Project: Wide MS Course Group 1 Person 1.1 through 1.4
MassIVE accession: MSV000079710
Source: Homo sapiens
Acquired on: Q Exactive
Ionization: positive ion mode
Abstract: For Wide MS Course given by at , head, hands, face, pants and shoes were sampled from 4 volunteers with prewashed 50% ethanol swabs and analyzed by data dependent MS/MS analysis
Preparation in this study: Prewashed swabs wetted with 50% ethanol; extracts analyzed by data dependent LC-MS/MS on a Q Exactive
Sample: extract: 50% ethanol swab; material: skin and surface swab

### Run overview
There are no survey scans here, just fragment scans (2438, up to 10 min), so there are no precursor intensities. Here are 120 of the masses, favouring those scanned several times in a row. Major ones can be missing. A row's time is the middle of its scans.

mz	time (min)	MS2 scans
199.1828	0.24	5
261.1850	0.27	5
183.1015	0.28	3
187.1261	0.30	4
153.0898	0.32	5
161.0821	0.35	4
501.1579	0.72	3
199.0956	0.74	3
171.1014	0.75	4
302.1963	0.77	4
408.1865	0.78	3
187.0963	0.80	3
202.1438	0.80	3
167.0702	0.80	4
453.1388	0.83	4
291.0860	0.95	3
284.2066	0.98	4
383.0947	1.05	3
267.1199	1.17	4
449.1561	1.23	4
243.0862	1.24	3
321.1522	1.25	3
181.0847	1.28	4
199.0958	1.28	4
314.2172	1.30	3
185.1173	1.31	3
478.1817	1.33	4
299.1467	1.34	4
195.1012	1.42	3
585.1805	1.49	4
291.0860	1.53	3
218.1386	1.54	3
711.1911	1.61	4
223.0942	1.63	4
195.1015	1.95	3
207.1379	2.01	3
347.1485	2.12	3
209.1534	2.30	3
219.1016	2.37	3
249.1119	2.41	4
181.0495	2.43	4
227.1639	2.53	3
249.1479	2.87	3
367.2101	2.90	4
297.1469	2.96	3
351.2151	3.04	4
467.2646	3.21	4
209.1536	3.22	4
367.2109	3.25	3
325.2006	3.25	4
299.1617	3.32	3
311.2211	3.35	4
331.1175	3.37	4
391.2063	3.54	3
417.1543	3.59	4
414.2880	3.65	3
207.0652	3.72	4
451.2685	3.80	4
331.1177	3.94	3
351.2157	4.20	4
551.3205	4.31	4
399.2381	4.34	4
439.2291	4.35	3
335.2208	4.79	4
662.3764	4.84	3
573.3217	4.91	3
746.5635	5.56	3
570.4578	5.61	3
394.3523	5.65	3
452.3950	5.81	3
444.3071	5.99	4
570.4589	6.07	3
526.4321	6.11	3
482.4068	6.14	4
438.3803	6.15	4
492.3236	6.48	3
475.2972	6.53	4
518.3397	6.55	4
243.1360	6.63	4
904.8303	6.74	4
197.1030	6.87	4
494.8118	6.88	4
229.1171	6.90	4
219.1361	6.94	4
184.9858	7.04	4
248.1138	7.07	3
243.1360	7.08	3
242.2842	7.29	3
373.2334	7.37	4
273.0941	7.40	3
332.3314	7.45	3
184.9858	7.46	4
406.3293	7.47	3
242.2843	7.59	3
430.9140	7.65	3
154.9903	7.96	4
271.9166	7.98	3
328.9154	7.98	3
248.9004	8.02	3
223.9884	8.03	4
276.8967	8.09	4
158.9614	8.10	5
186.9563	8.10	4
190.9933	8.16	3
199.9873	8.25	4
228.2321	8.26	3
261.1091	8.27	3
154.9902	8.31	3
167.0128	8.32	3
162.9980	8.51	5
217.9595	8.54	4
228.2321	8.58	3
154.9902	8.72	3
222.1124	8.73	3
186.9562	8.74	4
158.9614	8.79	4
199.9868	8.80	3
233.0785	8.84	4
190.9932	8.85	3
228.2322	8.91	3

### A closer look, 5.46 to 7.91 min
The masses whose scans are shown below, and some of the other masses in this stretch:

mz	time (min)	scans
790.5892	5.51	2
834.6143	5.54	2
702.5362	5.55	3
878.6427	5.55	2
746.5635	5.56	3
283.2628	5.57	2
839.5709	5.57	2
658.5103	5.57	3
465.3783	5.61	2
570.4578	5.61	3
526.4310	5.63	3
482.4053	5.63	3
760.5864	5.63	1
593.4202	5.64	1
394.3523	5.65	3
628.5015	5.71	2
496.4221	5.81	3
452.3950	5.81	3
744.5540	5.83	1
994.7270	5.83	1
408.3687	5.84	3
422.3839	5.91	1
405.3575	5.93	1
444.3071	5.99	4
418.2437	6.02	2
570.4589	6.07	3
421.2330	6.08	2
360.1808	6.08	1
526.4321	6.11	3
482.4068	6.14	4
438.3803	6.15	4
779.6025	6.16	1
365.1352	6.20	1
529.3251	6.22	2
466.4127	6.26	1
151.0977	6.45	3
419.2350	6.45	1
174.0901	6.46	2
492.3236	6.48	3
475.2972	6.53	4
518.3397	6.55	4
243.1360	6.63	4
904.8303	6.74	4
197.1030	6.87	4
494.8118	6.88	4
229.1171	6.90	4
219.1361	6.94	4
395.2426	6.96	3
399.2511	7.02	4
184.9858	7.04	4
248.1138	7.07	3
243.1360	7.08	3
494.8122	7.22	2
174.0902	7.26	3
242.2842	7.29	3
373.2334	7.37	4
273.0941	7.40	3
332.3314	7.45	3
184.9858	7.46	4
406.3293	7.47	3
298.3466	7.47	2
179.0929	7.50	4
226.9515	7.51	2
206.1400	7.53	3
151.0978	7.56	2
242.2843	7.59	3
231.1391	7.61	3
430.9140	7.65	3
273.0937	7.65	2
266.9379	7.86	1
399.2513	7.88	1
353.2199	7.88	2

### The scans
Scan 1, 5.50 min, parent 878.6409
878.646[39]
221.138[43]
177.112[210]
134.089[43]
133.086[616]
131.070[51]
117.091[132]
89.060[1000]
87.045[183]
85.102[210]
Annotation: Ion C43H92NO16+, likely [M+NH4]+ of C43H88O16; structure open.
Ranked candidates for C43H88O16 [M+NH4]+: CCCCCCCCCCCCCOCCOCCOCCOCCOCCOCCOCCOCCOCCOCCOCCOCCOCCOCCOCCO 36%; CC(C)CCCCCCCCCCOCCOCCOCCOCCOCCOCCOCCOCCOCCOCCOCCOCCOCCOCCOCCO 7%; other 57%
Annotated peaks: 85.102: C6H13+; 87.045: C4H7O2+; 89.060: C4H9O2+; 117.091: C6H13O2+; 131.070: C6H11O3+; 133.086: C6H13O3+; 177.112: C8H17O4+; 221.138: C10H21O5+; 878.646: C43H92NO16+ (precursor)

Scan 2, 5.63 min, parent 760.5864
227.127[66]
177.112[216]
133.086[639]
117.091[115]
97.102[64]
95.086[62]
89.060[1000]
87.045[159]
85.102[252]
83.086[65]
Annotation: By mass alone: 133.086 C6H13O3+, 117.091 C6H13O2+, 97.102 C7H13+, 95.086 C7H11+, 89.060 C4H9O2+, 87.045 C4H7O2+, 85.102 C6H13+, 83.086 C6H11+. No confident formula. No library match.

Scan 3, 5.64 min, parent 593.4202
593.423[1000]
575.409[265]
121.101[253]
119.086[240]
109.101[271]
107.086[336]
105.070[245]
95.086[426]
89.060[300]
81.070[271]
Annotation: Best ion formula, uncertain: C38H57O5+. This ion alone may not settle the call.
Annotated peaks: 81.070: C6H9+; 95.086: C7H11+; 105.070: C8H9+; 107.086: C8H11+; 109.101: C8H13+; 119.086: C9H11+; 121.101: C9H13+; 575.409: C38H55O4+ loss of H2O; 593.423: C38H57O5+ (precursor)

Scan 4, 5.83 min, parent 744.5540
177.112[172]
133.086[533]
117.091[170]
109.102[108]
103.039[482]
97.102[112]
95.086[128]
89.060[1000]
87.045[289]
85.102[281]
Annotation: By mass alone: 133.086 C6H13O3+, 117.091 C6H13O2+, 109.102 C8H13+, 103.039 C4H7O3+, 97.102 C7H13+, 95.086 C7H11+, 89.060 C4H9O2+, 87.045 C4H7O2+, 85.102 C6H13+. No confident formula. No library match.

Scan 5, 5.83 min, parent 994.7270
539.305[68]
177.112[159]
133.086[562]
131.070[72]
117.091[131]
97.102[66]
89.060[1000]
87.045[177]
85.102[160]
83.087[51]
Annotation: Ion C49H104NO18+, likely [M+NH4]+ of C49H100O18; structure open.
Ranked candidates for C49H100O18 [M+NH4]+: CCCCCCCCCCCCCCCOCCOCCOCCOCCOCCOCCOCCOCCOCCOCCOCCOCCOCCOCCOCCOCCOCCO 44%; other 56%
Annotated peaks: 85.102: C6H13+; 87.045: C4H7O2+; 89.060: C4H9O2+; 97.102: C7H13+; 117.091: C6H13O2+; 131.070: C6H11O3+; 133.086: C6H13O3+; 177.112: C8H17O4+

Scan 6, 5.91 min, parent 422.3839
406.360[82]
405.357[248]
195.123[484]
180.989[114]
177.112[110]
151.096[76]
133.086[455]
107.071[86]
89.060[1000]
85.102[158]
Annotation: Tentatively 2-[2-[2-(2-pentadecoxyethoxy)ethoxy]ethoxy]ethanol, CCCCCCCCCCCCCCCOCCOCCOCCOCCO or a related isomer (C23H48O5, [M+NH4]+). Class: Organooxygen compounds.
Annotated peaks: 85.102: C6H13+; 107.071: C4H11O3+; 151.096: C6H15O4+; 195.123: C8H19O5+; 405.357: C23H49O5+ loss of NH3

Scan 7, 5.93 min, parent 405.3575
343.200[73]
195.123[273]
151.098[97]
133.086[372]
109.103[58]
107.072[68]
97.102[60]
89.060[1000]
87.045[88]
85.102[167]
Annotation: Comes out with scan 6, and together they fit one molecule, C23H48O5, as [M+NH4]+ there and [M+H]+ here. The ion is then C23H49O5+.
Ranked candidates for C23H48O5 [M+H]+: 2-[2-[2-(2-pentadecoxyethoxy)ethoxy]ethoxy]ethanol, CCCCCCCCCCCCCCCOCCOCCOCCOCCO 32%; CC(C)CCCC(C)CCCC(C)CCOCCOCCOCCOCCO 7%; other 61%
Annotated peaks: 85.102: C6H13+; 195.123: C8H19O5+

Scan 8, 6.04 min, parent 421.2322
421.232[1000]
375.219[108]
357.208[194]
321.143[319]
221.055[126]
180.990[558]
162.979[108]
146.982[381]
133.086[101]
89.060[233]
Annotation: The ion is C18H39NaO7P+.

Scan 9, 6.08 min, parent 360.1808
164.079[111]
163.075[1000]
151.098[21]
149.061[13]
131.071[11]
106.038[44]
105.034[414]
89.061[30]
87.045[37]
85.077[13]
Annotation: [M+NH4]+ of C20H22O5; best candidate, uncertain: Di(propylene glycol) dibenzoate, CC(COCC(C)OC(=O)c1ccccc1)OC(=O)c1ccccc1. Class: Benzene and substituted derivatives.
Ranked candidates for C20H22O5 [M+NH4]+: Di(propylene glycol) dibenzoate, CC(COCC(C)OC(=O)c1ccccc1)OC(=O)c1ccccc1 63%; 2-(2-benzoyloxypropoxy)propyl benzoate, CC(COC(=O)c1ccccc1)OCC(C)OC(=O)c1ccccc1 14%; 2-(1-benzoyloxypropan-2-yloxy)propyl benzoate, CC(COC(=O)c1ccccc1)OC(C)COC(=O)c1ccccc1 6%; 3-(3-benzoyloxypropoxy)propyl benzoate, O=C(OCCCOCCCOC(=O)c1ccccc1)c1ccccc1 4%; other 13%
Annotated peaks: 105.034: C7H5O+; 163.075: C10H11O2+ loss of C10H15NO3

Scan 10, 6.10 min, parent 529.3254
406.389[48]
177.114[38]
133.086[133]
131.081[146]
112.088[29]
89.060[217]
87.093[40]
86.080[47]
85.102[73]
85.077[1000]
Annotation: By mass alone: 133.086 C6H13O3+, 131.081 C5H11N2O2+, 89.060 C4H9O2+, 85.102 C6H13+, 85.077 C4H9N2+. Formula candidates: C30H45N2O6+ 0.18. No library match.

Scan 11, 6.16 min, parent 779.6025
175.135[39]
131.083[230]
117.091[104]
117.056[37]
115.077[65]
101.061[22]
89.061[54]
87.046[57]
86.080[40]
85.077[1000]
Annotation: By mass alone: 117.091 C6H13O2+, 85.077 C4H9N2+. No confident formula. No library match.

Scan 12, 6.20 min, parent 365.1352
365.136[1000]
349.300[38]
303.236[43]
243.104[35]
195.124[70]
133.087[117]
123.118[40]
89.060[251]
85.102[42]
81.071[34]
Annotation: Best ion formula, uncertain: C20H22NaO5+.
Annotated peaks: 81.071: C6H9+; 85.102: C6H13+; 123.118: C9H15+; 365.136: C20H22NaO5+ (precursor)

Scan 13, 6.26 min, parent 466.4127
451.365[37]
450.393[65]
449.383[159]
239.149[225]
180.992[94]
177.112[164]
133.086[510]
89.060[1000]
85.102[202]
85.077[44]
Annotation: Tentatively CCCCCCCCCCCCCCCOCCOCCOCCOCCOCCO or a related isomer (C25H52O6, [M+NH4]+). Class: Organooxygen compounds.
Annotated peaks: 85.102: C6H13+; 239.149: C10H23O6+; 449.383: C25H53O6+ loss of NH3

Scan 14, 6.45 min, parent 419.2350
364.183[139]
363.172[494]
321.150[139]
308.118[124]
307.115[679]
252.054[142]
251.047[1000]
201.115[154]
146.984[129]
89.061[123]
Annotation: Ion C24H36O4P+, likely [M+H]+ of C24H35O4P; structure open. A better scan would help confirm this.
Ranked candidates for C24H35O4P [M+H]+: CC(C)(C)c1ccc(OP(=O)(O)Oc2ccccc2C(C)(C)C)c(C(C)(C)C)c1 16%; CC(C)(C)c1ccc(OP(=O)(O)Oc2ccc(C(C)(C)C)cc2C(C)(C)C)cc1 (in silico) 4%; other 80%
Annotated peaks: 146.984: C4H4O4P+; 251.047: C12H12O4P+ loss of C12H24; 252.054: C12H13O4P+•; 363.172: C20H28O4P+ loss of C4H8

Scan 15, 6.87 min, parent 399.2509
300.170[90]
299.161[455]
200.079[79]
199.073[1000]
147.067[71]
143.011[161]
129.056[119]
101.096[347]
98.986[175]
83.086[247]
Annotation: [M+H]+ of C18H39O7P; best candidate, uncertain: Tri(butoxyethyl)phosphate, CCCCOCCOP(=O)(OCCOCCCC)OCCOCCCC. Class: Organic phosphoric acids and derivatives.
Ranked candidates for C18H39O7P [M+H]+: Tri(butoxyethyl)phosphate, CCCCOCCOP(=O)(OCCOCCCC)OCCOCCCC 53%; other 47%
Annotated peaks: 83.086: C6H11+; 101.096: C6H13O+; 143.011: C2H8O5P+; 199.073: C6H16O5P+; 299.161: C12H28O6P+ loss of C6H12O

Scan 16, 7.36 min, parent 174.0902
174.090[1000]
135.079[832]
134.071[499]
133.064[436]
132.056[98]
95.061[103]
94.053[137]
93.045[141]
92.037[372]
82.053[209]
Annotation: By mass alone: 132.056 C7H6N3+. No confident formula. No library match.

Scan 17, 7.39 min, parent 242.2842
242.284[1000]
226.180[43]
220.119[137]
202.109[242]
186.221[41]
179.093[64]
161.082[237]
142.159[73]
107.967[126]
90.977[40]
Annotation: Best ion formula, uncertain: C16H36N+.

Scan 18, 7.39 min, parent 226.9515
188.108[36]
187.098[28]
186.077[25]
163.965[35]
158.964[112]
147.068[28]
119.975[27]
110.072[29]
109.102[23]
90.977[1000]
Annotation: Reads as salt cluster ion.

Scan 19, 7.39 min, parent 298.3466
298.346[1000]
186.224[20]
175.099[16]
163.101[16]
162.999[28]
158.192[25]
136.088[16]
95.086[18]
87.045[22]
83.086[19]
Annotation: Best ion formula, uncertain: C20H44N+.

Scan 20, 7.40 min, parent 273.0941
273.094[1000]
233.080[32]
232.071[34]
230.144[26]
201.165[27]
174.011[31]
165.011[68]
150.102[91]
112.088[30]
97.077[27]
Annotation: By mass alone: 150.102 C8H12N3+. No confident formula. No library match.

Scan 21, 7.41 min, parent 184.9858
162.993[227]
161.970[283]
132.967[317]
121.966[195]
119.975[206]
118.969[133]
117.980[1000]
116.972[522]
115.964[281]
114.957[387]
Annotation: Reads as inorganic or metal-containing ion.

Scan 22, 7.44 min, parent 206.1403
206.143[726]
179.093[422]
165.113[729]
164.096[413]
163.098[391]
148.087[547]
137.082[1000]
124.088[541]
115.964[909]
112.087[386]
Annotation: By mass alone: 148.087 C8H10N3+. No confident formula. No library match.

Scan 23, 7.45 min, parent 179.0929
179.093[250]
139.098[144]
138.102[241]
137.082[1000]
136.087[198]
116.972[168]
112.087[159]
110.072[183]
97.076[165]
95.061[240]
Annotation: Ion C8H11N4O+, likely [M+H]+ of C8H10N4O; structure open.
Annotated peaks: 95.061: C5H7N2+ loss of C3H4N2O; 97.076: C5H9N2+ loss of C3H2N2O; 110.072: C5H8N3+ loss of C3H3NO; 112.087: C5H10N3+ loss of C3HNO; 136.087: C7H10N3+ loss of HNCO; 137.082: C6H9N4+ loss of C2H2O; 179.093: C8H11N4O+ (precursor)

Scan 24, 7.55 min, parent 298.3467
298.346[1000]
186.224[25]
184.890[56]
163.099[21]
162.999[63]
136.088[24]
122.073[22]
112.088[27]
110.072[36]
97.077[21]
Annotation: Best ion formula, uncertain: C20H44N+.

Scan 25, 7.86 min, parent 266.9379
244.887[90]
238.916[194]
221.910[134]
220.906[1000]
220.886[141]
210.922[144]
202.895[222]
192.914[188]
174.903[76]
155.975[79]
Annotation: Reads as inorganic or metal-containing ion.

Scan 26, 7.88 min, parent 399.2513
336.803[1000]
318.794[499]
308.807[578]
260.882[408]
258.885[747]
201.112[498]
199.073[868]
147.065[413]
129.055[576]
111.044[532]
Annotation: By mass alone: 111.044 C6H7O2+. No confident formula. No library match.

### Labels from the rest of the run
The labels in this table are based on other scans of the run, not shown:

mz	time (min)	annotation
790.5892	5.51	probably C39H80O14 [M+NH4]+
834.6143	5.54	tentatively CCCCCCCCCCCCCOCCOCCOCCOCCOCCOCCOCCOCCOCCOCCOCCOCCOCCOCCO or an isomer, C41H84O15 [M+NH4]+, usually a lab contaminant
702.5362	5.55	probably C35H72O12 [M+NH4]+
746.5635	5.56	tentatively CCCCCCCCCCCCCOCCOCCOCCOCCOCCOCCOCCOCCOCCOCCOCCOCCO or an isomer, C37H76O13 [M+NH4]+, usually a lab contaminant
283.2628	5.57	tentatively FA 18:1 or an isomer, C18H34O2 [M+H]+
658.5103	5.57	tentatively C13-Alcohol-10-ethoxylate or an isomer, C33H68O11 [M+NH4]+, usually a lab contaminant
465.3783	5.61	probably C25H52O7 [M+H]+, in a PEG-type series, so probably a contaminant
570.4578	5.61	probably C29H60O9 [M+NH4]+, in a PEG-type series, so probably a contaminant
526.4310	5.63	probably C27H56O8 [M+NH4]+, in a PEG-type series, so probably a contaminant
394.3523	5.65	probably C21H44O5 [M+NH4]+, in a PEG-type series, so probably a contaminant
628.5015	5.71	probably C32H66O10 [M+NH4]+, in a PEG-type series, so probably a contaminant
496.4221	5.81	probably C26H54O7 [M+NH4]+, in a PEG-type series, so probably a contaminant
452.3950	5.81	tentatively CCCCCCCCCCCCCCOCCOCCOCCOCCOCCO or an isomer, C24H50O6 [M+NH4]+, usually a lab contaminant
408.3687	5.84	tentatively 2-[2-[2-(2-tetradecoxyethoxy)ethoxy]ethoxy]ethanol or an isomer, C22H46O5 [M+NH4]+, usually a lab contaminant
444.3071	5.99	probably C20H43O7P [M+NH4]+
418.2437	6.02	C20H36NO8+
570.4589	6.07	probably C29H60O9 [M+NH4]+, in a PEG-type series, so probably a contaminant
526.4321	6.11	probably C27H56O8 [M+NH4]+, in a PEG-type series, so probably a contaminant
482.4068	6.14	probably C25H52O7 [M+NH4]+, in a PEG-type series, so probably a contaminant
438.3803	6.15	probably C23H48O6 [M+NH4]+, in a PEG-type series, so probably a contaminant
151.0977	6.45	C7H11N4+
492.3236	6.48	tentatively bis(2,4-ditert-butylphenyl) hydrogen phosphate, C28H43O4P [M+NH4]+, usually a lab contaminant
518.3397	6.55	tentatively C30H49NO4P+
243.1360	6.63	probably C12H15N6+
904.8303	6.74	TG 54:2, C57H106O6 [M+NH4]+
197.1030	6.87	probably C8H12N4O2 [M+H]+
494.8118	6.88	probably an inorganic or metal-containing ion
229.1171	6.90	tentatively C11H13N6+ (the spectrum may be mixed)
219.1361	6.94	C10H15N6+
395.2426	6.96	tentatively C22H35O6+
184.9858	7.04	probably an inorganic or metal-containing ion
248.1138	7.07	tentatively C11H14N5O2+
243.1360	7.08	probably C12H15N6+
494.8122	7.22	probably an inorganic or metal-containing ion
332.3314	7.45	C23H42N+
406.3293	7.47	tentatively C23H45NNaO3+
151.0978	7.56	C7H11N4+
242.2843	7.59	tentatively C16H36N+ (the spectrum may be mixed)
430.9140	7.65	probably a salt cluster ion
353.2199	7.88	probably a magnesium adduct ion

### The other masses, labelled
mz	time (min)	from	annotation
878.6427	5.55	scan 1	probably C43H88O16 [M+NH4]+
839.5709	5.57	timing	probably [M+Na]+ of the molecule that gives 834.6143 (C41H84O15), usually a lab contaminant
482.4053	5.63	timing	probably [M+NH4]+ of the molecule that gives 465.3783 (C25H52O7), in a PEG-type series, so probably a contaminant
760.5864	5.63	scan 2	unlabelled
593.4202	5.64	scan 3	tentatively C38H57O5+
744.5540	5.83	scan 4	unlabelled
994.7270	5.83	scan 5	probably C49H100O18 [M+NH4]+
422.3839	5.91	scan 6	tentatively 2-[2-[2-(2-pentadecoxyethoxy)ethoxy]ethoxy]ethanol or an isomer, C23H48O5 [M+NH4]+, usually a lab contaminant
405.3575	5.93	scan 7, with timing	probably [M+H]+ of the molecule that gives 422.3839 (C23H48O5), usually a lab contaminant
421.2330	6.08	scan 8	probably C18H39NaO7P+
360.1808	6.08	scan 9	tentatively Di(propylene glycol) dibenzoate, C20H22O5 [M+NH4]+, usually a lab contaminant
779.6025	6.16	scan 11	unlabelled
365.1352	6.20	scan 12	tentatively C20H22NaO5+
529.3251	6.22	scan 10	unlabelled
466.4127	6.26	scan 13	tentatively CCCCCCCCCCCCCCCOCCOCCOCCOCCOCCO or an isomer, C25H52O6 [M+NH4]+, usually a lab contaminant
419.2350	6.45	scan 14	probably C24H35O4P [M+H]+
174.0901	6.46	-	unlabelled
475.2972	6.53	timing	probably [M+H]+ of the molecule that gives 492.3236 (C28H43O4P), usually a lab contaminant
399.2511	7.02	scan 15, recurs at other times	tentatively Tri(butoxyethyl)phosphate, C18H39O7P [M+H]+, usually a lab contaminant (perhaps background, or a peak's tail)
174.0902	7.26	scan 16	unlabelled
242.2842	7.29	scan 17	tentatively C16H36N+
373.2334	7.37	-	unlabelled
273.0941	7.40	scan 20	unlabelled
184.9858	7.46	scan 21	probably an inorganic or metal-containing ion
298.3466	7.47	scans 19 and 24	tentatively C20H44N+
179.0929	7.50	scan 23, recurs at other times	probably C8H10N4O [M+H]+ (perhaps background, or a peak's tail)
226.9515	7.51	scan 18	probably a salt cluster ion
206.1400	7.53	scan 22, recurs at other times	unlabelled (perhaps background, or a peak's tail)
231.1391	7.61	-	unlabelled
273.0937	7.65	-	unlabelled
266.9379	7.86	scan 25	probably an inorganic or metal-containing ion
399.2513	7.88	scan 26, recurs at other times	unlabelled (perhaps background, or a peak's tail)

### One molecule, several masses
- At 5.54 min, 2 masses probably come from one molecule, tentatively CCCCCCCCCCCCCOCCOCCOCCOCCOCCOCCOCCOCCOCCOCCOCCOCCOCCOCCO or an isomer (C41H84O15), usually a lab contaminant: 834.6143 [M+NH4]+ and 839.5709 [M+Na]+.
- At 5.61 min, 2 masses probably come from one molecule, C25H52O7, in a PEG-type series, so probably a contaminant: 465.3783 [M+H]+ and 482.4053 [M+NH4]+.
- At 5.91 min, 2 masses probably come from one molecule, tentatively 2-[2-[2-(2-pentadecoxyethoxy)ethoxy]ethoxy]ethanol or an isomer (C23H48O5), usually a lab contaminant: 422.3839 [M+NH4]+ and 405.3575 [M+H]+.
- At 6.48 min, 2 masses probably come from one molecule, tentatively bis(2,4-ditert-butylphenyl) hydrogen phosphate (C28H43O4P), usually a lab contaminant: 492.3236 [M+NH4]+ and 475.2972 [M+H]+.